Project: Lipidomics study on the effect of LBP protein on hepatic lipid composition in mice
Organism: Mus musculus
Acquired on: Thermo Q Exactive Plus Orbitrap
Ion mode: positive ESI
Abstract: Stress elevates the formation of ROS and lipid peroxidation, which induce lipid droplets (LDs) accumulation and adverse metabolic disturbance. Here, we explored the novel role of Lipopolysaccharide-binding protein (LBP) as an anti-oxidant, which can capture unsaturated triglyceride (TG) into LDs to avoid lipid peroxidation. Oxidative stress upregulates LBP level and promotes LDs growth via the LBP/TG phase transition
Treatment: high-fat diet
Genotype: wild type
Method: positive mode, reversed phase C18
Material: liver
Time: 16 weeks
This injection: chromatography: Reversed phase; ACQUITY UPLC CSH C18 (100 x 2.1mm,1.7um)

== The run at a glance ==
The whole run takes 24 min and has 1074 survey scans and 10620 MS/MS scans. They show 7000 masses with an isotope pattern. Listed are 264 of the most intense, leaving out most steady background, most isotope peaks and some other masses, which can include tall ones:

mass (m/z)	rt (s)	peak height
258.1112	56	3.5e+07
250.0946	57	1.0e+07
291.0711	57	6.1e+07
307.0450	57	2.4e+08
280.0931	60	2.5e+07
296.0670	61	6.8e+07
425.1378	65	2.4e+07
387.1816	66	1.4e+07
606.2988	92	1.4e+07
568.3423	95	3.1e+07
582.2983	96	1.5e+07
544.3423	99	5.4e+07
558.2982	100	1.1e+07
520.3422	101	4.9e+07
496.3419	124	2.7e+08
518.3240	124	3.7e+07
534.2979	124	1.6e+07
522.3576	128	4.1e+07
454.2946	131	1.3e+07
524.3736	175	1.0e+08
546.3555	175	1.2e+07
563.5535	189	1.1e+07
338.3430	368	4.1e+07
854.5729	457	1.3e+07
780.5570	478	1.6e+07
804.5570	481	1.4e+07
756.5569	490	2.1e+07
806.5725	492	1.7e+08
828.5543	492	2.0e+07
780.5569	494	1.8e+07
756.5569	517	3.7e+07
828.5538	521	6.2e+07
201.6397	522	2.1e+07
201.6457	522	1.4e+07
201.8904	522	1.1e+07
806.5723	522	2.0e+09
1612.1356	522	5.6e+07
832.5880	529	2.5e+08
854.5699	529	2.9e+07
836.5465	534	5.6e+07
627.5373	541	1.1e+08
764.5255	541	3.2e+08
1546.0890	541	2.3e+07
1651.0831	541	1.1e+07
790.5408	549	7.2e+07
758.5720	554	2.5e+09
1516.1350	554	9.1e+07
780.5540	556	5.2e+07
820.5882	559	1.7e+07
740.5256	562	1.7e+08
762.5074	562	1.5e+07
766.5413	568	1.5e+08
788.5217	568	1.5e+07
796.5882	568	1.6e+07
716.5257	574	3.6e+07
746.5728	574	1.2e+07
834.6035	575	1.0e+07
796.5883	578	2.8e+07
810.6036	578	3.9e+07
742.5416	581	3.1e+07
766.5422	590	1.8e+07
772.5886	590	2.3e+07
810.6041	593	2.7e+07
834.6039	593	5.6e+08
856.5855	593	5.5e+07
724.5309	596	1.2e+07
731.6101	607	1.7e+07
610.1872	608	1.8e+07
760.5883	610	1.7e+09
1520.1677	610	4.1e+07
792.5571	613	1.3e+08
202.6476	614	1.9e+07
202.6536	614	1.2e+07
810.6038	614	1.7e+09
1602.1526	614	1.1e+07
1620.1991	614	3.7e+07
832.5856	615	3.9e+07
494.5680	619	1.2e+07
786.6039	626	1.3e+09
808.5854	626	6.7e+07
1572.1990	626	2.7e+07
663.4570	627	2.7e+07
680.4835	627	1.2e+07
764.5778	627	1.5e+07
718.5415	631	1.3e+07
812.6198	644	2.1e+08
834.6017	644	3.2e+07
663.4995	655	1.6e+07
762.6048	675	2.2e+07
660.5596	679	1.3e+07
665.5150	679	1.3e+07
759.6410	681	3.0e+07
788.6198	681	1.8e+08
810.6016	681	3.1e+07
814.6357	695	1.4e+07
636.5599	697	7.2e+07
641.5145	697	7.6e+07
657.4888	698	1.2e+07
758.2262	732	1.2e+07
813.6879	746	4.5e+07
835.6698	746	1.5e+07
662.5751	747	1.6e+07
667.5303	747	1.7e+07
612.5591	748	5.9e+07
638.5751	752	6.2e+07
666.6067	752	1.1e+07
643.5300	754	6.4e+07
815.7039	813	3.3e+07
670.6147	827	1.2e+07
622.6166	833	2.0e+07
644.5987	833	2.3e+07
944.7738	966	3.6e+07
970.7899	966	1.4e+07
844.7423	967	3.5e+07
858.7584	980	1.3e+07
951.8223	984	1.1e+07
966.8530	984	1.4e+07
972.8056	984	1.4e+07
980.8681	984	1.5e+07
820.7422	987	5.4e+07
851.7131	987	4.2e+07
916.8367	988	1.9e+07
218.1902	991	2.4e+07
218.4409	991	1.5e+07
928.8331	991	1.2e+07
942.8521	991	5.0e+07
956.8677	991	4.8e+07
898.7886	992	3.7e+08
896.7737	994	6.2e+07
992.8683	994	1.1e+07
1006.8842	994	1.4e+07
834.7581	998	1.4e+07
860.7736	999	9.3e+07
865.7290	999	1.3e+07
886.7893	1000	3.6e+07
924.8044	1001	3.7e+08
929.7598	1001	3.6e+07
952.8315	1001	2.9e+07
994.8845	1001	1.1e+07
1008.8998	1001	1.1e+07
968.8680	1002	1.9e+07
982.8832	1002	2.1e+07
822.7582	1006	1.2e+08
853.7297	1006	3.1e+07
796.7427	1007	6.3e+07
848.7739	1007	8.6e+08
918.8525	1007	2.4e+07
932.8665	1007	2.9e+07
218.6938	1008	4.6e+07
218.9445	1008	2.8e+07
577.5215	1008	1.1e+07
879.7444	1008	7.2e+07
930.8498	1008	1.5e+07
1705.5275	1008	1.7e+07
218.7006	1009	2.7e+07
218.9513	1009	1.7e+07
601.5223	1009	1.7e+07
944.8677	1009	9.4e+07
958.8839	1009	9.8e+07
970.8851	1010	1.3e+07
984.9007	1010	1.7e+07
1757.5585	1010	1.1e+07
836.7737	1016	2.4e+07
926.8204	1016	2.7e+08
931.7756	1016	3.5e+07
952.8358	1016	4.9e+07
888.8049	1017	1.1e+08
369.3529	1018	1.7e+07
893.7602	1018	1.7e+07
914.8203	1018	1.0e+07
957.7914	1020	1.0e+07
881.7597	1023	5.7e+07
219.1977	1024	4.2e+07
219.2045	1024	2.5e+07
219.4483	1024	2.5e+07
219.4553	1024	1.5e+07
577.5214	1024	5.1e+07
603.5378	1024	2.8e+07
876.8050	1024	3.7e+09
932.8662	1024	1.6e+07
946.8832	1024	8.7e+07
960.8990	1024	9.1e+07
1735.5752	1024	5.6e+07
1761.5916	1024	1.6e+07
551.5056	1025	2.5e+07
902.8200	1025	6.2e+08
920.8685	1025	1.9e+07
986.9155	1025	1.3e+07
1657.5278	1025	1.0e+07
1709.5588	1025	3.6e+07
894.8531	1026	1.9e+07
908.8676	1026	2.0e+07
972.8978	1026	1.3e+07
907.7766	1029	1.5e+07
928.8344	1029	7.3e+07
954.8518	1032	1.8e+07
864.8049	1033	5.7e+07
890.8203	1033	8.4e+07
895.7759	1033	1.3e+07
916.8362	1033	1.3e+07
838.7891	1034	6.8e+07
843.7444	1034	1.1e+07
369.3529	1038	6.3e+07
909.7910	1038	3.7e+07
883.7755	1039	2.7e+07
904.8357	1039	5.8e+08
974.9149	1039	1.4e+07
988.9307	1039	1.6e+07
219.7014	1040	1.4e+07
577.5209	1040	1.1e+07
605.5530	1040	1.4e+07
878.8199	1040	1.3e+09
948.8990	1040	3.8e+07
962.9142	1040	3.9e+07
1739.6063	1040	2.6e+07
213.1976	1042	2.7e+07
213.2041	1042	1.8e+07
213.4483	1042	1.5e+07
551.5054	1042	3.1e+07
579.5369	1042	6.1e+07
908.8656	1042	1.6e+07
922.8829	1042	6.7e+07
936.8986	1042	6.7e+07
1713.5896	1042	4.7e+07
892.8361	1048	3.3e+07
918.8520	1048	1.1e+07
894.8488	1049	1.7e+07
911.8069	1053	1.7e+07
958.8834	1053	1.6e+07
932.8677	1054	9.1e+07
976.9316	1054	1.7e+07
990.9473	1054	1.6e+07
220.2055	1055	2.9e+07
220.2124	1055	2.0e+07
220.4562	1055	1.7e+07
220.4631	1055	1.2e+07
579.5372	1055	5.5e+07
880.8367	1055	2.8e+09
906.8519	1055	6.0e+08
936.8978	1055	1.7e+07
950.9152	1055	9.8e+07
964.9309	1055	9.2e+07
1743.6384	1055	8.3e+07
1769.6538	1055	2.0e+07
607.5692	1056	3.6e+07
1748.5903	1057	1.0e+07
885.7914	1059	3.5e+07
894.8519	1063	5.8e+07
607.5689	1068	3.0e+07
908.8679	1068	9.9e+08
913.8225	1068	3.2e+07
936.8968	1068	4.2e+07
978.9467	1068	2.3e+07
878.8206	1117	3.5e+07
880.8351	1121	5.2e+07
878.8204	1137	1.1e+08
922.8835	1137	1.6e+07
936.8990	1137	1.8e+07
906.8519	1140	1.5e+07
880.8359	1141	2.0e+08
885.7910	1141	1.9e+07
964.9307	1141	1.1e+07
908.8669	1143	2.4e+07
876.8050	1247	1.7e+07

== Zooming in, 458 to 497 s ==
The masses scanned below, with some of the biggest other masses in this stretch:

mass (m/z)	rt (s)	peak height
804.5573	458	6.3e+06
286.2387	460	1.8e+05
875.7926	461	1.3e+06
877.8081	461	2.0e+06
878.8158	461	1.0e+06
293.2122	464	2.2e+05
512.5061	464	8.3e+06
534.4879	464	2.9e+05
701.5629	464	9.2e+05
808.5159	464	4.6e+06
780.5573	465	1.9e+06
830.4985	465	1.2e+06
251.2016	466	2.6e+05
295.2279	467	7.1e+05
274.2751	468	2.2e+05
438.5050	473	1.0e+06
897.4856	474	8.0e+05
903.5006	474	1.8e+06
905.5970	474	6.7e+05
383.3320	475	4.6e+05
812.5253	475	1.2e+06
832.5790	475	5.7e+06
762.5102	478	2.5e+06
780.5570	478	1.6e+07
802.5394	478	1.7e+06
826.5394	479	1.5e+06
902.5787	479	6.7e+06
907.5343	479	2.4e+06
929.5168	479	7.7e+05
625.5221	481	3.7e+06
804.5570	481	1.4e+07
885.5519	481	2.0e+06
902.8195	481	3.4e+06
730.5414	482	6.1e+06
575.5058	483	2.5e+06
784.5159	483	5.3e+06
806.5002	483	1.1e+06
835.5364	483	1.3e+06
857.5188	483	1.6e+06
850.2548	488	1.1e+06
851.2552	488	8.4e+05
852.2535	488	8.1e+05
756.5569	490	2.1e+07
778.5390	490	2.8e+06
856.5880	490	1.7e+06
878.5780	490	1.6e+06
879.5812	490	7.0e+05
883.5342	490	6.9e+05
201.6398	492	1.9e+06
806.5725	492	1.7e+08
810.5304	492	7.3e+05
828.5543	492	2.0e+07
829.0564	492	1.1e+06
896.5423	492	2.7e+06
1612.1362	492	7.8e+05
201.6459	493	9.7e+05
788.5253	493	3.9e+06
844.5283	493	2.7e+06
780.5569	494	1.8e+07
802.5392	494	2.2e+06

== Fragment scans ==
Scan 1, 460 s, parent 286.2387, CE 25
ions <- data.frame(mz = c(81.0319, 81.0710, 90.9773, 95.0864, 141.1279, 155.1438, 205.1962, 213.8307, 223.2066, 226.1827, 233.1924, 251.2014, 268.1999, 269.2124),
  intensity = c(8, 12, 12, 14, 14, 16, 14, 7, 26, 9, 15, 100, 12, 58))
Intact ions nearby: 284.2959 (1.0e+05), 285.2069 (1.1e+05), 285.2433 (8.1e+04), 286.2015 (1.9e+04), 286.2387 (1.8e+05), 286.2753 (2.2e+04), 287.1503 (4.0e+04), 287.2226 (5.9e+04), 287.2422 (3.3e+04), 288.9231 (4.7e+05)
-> C16H32NO3+; most likely C16H28O3 as [M+NH4]+. No structure assigned. (p = 0.85).
Peak formulas, by exact mass:
- 269.2124 C16H29O3+ (loss of NH3)
- 233.1924 C16H25O+ (loss of 2 H2O + NH3)
- 226.1827 C13H24NO2+ (loss of C3H8O)
- 223.2066 C15H27O+ (loss of CH5NO2)
- 205.1962 C15H25+
- 155.1438 C10H19O+
- 141.1279 C9H17O+
- 95.0864 C7H11+
- 81.0710 C6H9+

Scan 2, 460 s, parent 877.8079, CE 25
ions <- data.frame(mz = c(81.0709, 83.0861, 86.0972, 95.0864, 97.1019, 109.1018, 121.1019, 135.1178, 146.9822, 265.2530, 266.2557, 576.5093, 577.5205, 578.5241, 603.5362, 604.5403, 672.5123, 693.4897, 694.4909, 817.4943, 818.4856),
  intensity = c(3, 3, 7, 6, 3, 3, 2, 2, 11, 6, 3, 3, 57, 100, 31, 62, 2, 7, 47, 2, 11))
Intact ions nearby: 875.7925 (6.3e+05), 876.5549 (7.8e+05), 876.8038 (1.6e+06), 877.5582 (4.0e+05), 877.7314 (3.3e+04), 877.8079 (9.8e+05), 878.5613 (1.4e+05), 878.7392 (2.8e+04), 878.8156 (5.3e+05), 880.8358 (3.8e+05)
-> The ion is C55H106NO6+. What was isolated is the M+1 isotope of that ion.

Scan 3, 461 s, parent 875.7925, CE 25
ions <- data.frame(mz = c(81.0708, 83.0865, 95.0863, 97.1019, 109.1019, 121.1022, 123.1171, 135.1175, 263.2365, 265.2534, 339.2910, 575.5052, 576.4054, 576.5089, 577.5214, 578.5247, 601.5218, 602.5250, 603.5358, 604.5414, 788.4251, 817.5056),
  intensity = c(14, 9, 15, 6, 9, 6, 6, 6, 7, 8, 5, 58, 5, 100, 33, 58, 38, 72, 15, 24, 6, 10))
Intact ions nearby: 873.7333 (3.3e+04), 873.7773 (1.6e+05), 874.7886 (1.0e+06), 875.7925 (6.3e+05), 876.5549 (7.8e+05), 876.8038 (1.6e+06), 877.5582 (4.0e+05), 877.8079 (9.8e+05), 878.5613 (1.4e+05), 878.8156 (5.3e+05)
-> The ion is C55H104NO6+. What was isolated is the M+1 isotope of that ion.

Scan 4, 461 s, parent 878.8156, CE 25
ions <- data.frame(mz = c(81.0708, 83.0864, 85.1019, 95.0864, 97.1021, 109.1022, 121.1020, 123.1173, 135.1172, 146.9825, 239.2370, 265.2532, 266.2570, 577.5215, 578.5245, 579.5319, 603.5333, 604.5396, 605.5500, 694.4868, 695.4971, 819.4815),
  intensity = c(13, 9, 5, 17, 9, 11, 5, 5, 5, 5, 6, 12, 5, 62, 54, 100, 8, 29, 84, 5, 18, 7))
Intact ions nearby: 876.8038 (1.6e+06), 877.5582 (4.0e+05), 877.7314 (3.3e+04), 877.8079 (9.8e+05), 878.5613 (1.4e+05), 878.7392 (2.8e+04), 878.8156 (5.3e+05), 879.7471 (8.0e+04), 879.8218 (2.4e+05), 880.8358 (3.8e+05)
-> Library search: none. Formula: undetermined. Small ions: 109.1022 C8H13+, 97.1021 C7H13+, 95.0864 C7H11+, 85.1019 C6H13+, 83.0864 C6H11+, 81.0708 C6H9+.

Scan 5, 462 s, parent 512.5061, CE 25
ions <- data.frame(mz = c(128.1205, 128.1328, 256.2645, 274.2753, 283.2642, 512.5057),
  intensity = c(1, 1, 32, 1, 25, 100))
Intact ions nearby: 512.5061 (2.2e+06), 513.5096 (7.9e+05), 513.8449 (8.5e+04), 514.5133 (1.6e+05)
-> The ion is C32H66NO3+.

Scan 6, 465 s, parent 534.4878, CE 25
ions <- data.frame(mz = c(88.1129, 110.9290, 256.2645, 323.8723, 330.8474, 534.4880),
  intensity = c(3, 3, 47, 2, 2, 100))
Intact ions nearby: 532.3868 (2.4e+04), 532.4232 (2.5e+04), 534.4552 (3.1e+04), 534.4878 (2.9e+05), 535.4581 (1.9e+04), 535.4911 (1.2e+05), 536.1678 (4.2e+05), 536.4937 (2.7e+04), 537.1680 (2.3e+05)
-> Best ion formula, uncertain: C32H65NNaO3+. Another ion of the same compound would help confirm this.

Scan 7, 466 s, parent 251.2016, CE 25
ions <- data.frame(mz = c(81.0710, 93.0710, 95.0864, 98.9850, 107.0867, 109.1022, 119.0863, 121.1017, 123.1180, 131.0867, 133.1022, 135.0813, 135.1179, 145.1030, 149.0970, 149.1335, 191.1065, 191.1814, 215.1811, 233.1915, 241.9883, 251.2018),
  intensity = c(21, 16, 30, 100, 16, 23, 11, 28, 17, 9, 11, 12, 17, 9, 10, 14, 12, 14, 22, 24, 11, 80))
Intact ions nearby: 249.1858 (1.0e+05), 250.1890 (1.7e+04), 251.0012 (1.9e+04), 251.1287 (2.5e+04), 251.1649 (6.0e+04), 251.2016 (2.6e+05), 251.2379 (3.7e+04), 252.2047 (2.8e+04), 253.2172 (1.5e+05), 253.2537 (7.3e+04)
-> The ion is C16H27O2+. (p = 1.00).
Peak formulas, by exact mass:
- 251.2018 precursor
- 233.1915 C16H25O+ (loss of H2O)
- 215.1811 C16H23+ (loss of 2 H2O)
- 191.1814 C14H23+ (loss of C2H4O2)
- 149.1335 C11H17+
- 149.0970 C10H13O+
- 135.1179 C10H15+
- 135.0813 C9H11O+
- 133.1022 C10H13+
- 131.0867 C10H11+
- 123.1180 C9H15+
- 121.1017 C9H13+
- 119.0863 C9H11+
- 109.1022 C8H13+
- 107.0867 C8H11+
- 95.0864 C7H11+
- 93.0710 C7H9+
- 81.0710 C6H9+

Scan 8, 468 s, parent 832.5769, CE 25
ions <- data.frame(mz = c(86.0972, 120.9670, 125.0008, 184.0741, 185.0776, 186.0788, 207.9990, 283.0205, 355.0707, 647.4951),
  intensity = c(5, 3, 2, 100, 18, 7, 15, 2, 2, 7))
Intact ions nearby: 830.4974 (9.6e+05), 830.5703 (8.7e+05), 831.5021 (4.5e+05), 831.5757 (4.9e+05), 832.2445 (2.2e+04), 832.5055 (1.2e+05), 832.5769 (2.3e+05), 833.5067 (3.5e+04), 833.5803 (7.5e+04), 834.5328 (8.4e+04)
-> Best ion formula, uncertain: C44H83NO11P+. (p = 0.72).
Chance of each structure for C44H82NO11P [M+H]+:
- 0.10 p-isopgf2-pc, CCCCCCCCCCCCCCCC(=O)OCC(COP(=O)([O-])OCC[N+](C)(C)C)OC(=O)CCCC=CCC1C(O)CC(O)C1C=CC(O)CCCCC
- 0.03 CCCCCCCCCCCCCCCC(=O)OC(COC(=O)CCCCCCC1C(O)CC(=O)C1C=CC(O)CCCCC)COP(=O)([O-])OCC[N+](C)(C)C
- 0.87 none of these
Peak formulas, by exact mass:
- 647.4951 C39H67O7+
- 184.0741 C5H15NO4P+
- 86.0972 C5H12N+

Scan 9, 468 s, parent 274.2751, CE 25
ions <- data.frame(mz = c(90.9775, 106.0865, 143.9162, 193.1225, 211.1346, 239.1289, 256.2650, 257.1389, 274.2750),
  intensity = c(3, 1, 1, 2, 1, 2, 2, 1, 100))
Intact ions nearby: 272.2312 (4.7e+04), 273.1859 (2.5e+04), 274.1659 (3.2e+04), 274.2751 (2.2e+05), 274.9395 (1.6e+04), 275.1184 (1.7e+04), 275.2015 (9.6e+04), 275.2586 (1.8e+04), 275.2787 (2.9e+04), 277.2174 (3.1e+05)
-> Best ion formula, uncertain: C16H36NO2+.

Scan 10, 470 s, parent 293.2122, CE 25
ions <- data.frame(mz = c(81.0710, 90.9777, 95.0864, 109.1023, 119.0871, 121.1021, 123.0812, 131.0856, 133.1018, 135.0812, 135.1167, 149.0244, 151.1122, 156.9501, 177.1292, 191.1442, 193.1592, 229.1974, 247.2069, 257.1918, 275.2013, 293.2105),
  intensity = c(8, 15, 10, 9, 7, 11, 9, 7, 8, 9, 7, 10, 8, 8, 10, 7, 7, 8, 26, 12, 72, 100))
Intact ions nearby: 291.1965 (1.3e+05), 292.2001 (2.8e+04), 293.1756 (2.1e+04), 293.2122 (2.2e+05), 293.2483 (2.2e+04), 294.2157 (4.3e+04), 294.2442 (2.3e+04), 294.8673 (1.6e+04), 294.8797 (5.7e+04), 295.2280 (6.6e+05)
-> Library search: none. Formula: undetermined. Losses from the precursor: 2 H2O to 257.1918, CH2O2 to 247.2069, CH2O2 + H2O to 229.1974. Small ions: 135.0812 C9H11O+, 133.1018 C10H13+, 123.0812 C8H11O+, 121.1021 C9H13+, 119.0871 C9H11+, 109.1023 C8H13+, 95.0864 C7H11+, 81.0710 C6H9+.

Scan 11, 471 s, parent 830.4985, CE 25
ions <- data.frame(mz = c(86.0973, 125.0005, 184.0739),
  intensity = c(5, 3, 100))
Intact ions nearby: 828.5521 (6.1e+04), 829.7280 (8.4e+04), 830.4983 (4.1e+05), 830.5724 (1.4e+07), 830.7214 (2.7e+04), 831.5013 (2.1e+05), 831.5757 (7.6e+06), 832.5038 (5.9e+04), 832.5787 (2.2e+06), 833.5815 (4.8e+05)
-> Best ion formula, uncertain: C44H74NNaO10P+. Another ion of the same compound would help confirm this. (p = 0.74) The spectrum may be mixed.
Peak formulas, by exact mass:
- 86.0973 C5H12N+

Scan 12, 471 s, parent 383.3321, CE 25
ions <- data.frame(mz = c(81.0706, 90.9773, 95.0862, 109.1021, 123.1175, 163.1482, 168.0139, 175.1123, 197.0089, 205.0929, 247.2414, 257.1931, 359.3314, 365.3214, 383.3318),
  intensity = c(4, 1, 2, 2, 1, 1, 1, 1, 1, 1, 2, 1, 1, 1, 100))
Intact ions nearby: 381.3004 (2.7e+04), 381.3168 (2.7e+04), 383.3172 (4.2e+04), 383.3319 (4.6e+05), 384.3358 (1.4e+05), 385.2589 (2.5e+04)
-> The ion is C27H43O+. A better scan would help confirm this. (p = 0.95).
Chance of each structure:
- 0.25 3,5-cholestadien-7-one, CC(C)CCCC(C)C1CCC2C3C(=O)C=C4C=CCCC4(C)C3CCC12C as [M+H]+
- 0.08 CC(C)CCCC(C)C1CCC2C3C(C=O)=C4C=CCCC4(C)C3CCC12C as [M+H]+
- 0.07 7-Oxocholesterol, CC(C)CCCC(C)C1CCC2C3C(=O)C=C4CC(O)CCC4(C)C3CCC12C as [M+H-H2O]+
- 0.60 none of these
Peak formulas, by exact mass:
- 383.3318 precursor
- 257.1931 C18H25O+
- 175.1123 C12H15O+
- 123.1175 C9H15+
- 109.1021 C8H13+
- 95.0862 C7H11+
- 81.0706 C6H9+

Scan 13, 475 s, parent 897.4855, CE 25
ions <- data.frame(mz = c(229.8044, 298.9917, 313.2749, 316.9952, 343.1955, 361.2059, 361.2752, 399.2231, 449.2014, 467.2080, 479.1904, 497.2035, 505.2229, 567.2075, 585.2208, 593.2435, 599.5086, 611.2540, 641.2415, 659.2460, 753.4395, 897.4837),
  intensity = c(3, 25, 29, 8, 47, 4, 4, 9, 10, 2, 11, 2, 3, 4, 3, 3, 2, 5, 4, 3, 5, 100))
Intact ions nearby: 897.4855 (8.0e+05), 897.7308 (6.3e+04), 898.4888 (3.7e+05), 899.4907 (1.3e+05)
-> Best ion formula, uncertain: C50H76KNaO8P+. Another ion of the same compound would help confirm this.

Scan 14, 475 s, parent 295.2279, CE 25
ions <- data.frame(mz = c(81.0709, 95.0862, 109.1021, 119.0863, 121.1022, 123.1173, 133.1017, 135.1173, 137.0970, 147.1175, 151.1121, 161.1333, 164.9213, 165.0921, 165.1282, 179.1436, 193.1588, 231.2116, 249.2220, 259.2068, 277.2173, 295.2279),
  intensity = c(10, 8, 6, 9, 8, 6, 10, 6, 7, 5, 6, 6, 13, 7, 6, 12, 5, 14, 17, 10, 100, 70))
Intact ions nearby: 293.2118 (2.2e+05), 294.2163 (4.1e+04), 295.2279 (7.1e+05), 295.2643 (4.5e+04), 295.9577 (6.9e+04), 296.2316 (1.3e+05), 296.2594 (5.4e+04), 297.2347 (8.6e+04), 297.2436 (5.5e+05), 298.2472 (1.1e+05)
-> C18H31O3+; most likely C18H30O3 as [M+H]+. No structure assigned.

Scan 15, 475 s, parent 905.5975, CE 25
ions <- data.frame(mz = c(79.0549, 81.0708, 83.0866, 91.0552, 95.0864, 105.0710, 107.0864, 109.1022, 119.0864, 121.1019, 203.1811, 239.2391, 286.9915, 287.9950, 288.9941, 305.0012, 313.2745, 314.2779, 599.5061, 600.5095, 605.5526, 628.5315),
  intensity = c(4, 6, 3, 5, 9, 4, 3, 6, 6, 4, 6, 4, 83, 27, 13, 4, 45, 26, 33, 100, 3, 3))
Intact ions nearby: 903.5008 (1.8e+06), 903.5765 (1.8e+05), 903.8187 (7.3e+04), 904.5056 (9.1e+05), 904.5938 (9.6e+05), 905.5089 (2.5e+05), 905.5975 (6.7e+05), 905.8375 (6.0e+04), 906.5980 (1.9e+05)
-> Probably PI 38:4, C47H83O13P, as [M+NH4]+. What was isolated is the M+1 isotope of that ion. (p = 0.87)

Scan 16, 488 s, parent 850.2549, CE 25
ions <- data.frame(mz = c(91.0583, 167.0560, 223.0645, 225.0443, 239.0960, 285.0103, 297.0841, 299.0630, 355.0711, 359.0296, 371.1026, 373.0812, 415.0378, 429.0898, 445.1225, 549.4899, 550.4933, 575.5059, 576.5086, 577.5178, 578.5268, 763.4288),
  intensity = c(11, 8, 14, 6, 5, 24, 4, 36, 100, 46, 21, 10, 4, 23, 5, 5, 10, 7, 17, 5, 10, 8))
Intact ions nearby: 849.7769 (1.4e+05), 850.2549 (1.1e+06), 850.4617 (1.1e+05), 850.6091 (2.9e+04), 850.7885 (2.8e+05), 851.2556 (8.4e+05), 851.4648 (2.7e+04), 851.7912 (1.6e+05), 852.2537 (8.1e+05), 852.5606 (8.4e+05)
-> Likely siloxane background ion. (p = 0.95)

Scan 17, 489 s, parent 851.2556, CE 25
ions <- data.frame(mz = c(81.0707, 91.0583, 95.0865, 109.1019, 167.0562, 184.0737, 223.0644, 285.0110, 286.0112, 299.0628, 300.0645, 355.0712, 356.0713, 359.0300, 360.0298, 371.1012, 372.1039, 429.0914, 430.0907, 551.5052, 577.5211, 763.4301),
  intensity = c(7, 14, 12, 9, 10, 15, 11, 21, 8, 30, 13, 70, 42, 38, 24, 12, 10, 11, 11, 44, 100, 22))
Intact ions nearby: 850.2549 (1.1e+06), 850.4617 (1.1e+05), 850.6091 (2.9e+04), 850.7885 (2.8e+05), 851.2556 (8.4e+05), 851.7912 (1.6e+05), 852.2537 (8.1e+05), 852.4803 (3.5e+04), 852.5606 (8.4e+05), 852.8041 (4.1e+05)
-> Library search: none. Formula: undetermined. Small ions: 109.1019 C8H13+, 95.0865 C7H11+, 81.0707 C6H9+.

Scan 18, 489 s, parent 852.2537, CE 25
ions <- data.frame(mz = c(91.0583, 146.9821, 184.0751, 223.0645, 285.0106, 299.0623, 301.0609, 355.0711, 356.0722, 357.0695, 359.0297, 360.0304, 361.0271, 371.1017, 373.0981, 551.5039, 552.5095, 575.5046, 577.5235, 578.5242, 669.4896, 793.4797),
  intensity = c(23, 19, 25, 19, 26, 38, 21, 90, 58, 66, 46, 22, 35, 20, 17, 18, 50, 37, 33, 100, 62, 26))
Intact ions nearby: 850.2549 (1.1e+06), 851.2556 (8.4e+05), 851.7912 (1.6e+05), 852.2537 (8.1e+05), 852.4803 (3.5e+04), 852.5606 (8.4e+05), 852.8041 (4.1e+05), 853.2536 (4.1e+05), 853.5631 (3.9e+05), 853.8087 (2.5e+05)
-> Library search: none. Formula: undetermined. The spectrum may be mixed.

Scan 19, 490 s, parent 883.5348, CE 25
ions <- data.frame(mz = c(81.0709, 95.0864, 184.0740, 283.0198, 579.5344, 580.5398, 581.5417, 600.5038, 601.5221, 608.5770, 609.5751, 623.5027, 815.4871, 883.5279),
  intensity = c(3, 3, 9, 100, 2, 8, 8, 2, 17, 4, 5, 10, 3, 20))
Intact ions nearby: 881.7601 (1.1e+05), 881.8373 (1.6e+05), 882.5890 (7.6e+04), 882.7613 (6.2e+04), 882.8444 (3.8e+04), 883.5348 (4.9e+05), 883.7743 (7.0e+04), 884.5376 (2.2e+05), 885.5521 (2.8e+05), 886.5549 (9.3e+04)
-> The ion is C45H81NaO13P+.

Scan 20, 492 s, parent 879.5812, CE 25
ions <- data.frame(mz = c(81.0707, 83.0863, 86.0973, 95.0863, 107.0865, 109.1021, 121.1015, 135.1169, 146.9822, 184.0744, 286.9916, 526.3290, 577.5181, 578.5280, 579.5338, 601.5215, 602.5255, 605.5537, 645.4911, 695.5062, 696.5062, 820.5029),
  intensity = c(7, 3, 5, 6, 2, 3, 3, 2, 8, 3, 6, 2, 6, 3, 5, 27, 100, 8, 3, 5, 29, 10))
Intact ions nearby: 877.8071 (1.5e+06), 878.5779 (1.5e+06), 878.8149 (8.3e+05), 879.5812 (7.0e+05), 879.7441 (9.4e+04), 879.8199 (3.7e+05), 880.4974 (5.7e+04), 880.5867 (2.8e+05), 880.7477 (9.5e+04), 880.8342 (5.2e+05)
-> A weak lead: PI 36:3, C45H81O13P, [M+NH4]+. What was isolated is the M+1 isotope of that ion. (p = 0.70)

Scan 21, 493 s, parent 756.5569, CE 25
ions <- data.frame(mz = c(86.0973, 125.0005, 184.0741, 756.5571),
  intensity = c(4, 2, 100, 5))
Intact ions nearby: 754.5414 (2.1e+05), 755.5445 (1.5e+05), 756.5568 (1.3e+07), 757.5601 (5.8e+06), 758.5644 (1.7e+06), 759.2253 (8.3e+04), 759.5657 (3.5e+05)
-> C42H79NO8P+; most likely C42H78NO8P as [M+H]+. No structure assigned. (p = 0.93).
Peak formulas, by exact mass:
- 756.5571 precursor
- 184.0741 C5H15NO4P+
- 86.0973 C5H12N+

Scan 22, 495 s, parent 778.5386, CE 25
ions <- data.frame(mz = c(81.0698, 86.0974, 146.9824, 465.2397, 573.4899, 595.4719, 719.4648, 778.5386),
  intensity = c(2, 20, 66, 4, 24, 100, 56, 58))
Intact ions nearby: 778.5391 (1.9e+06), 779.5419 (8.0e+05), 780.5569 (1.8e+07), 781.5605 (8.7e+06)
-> Appears at about the same time as scan 21, and together they fit one molecule, C42H78NO8P, as [M+H]+ there and [M+Na]+ here. That would make the ion C42H78NNaO8P+.

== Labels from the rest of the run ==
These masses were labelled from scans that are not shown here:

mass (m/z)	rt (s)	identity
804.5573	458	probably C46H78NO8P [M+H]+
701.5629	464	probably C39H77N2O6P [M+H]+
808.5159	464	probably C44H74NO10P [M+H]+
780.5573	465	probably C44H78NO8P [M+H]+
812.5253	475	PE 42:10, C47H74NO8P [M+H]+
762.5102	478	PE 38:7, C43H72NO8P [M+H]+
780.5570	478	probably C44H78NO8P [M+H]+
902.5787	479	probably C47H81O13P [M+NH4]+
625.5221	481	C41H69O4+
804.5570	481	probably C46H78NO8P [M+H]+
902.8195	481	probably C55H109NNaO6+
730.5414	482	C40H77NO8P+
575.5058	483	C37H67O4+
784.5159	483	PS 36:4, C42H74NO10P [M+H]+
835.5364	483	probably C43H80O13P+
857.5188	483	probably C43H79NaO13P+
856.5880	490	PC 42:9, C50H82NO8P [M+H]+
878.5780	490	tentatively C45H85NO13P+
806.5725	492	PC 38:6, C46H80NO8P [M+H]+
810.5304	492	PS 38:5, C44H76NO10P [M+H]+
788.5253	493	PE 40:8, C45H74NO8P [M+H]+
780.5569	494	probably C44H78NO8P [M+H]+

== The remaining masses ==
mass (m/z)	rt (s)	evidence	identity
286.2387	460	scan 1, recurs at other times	probably C16H28O3 [M+NH4]+ (perhaps background, or a peak's tail)
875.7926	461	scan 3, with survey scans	probably an isotope peak of 874.7891
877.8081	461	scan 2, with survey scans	probably an isotope peak of 876.8043
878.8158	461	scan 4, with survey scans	probably an isotope peak of 876.8043
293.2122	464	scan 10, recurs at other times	unassigned (perhaps background, or a peak's tail)
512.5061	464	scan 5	probably C32H66NO3+
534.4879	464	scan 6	tentatively C32H65NNaO3+
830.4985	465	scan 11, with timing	probably [M+Na]+ of the molecule that gives 808.5159 (C44H74NO10P)
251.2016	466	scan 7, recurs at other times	C16H27O2+ (perhaps background, or a peak's tail)
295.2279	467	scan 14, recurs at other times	probably C18H30O3 [M+H]+ (perhaps background, or a peak's tail)
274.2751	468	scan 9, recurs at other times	tentatively C16H36NO2+ (perhaps background, or a peak's tail)
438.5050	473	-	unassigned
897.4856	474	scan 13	tentatively C50H76KNaO8P+
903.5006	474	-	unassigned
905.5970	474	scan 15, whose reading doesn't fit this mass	unassigned
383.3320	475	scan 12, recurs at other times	probably C27H43O+ (perhaps background, or a peak's tail)
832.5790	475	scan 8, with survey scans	probably an isotope peak of 830.5727, and not the ion that its scan alone suggests
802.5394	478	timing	probably [M+Na]+ of the molecule that gives 780.5570 (C44H78NO8P)
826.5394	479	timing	probably [M+Na]+ of the molecule that gives 804.5570 (C46H78NO8P)
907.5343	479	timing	probably [M+Na]+ of the molecule that gives 902.5787 (C47H81O13P)
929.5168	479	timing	probably [M+2Na-H]+ of the molecule that gives 902.5787 (C47H81O13P)
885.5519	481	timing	probably [M+H]+ of the molecule that gives 902.5787 (C47H81O13P)
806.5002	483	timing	probably [M+Na]+ of the molecule that gives 784.5159 (PS 36:4)
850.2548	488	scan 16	probably a siloxane background ion
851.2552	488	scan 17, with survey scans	probably an isotope peak of 850.2548
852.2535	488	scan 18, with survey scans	probably an isotope peak of 850.2548
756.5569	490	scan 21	probably C42H78NO8P [M+H]+
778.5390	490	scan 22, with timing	probably [M+Na]+ of the molecule that gives 756.5569 (C42H78NO8P)
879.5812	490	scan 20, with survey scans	probably an isotope peak of 878.5780
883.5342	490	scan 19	probably C45H81NaO13P+
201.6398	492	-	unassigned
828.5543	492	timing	probably [M+Na]+ of the molecule that gives 806.5725 (PC 38:6)
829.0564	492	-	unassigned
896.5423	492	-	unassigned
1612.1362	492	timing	probably [2M+H]+ of the molecule that gives 806.5725 (PC 38:6)
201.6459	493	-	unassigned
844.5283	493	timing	probably [M+K]+ of the molecule that gives 806.5725 (PC 38:6)
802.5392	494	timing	probably [M+Na]+ of the molecule that gives 780.5569 (C44H78NO8P)

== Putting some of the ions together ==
- At 464 s, 2 masses probably come from one molecule, C44H74NO10P: 808.5159 [M+H]+ and 830.4985 [M+Na]+.
- At 478 s, 2 masses probably come from one molecule, C44H78NO8P: 780.5570 [M+H]+ and 802.5394 [M+Na]+.
- At 479 s, 4 masses probably come from one molecule, C47H81O13P: 902.5787 [M+NH4]+, 885.5519 [M+H]+, 907.5343 [M+Na]+ and 929.5168 [M+2Na-H]+.
- At 481 s, 2 masses probably come from one molecule, C46H78NO8P: 804.5570 [M+H]+ and 826.5394 [M+Na]+.
- At 483 s, 2 masses probably come from one molecule, PS 36:4 (C42H74NO10P): 784.5159 [M+H]+ and 806.5002 [M+Na]+.
- At 490 s, 2 masses probably come from one molecule, C42H78NO8P: 756.5569 [M+H]+ and 778.5390 [M+Na]+.
- At 492 s, 4 masses probably come from one molecule, PC 38:6 (C46H80NO8P): 806.5725 [M+H]+, 828.5543 [M+Na]+, 844.5283 [M+K]+ and 1612.1362 [2M+H]+.
- At 494 s, 2 masses probably come from one molecule, C44H78NO8P: 780.5569 [M+H]+ and 802.5392 [M+Na]+.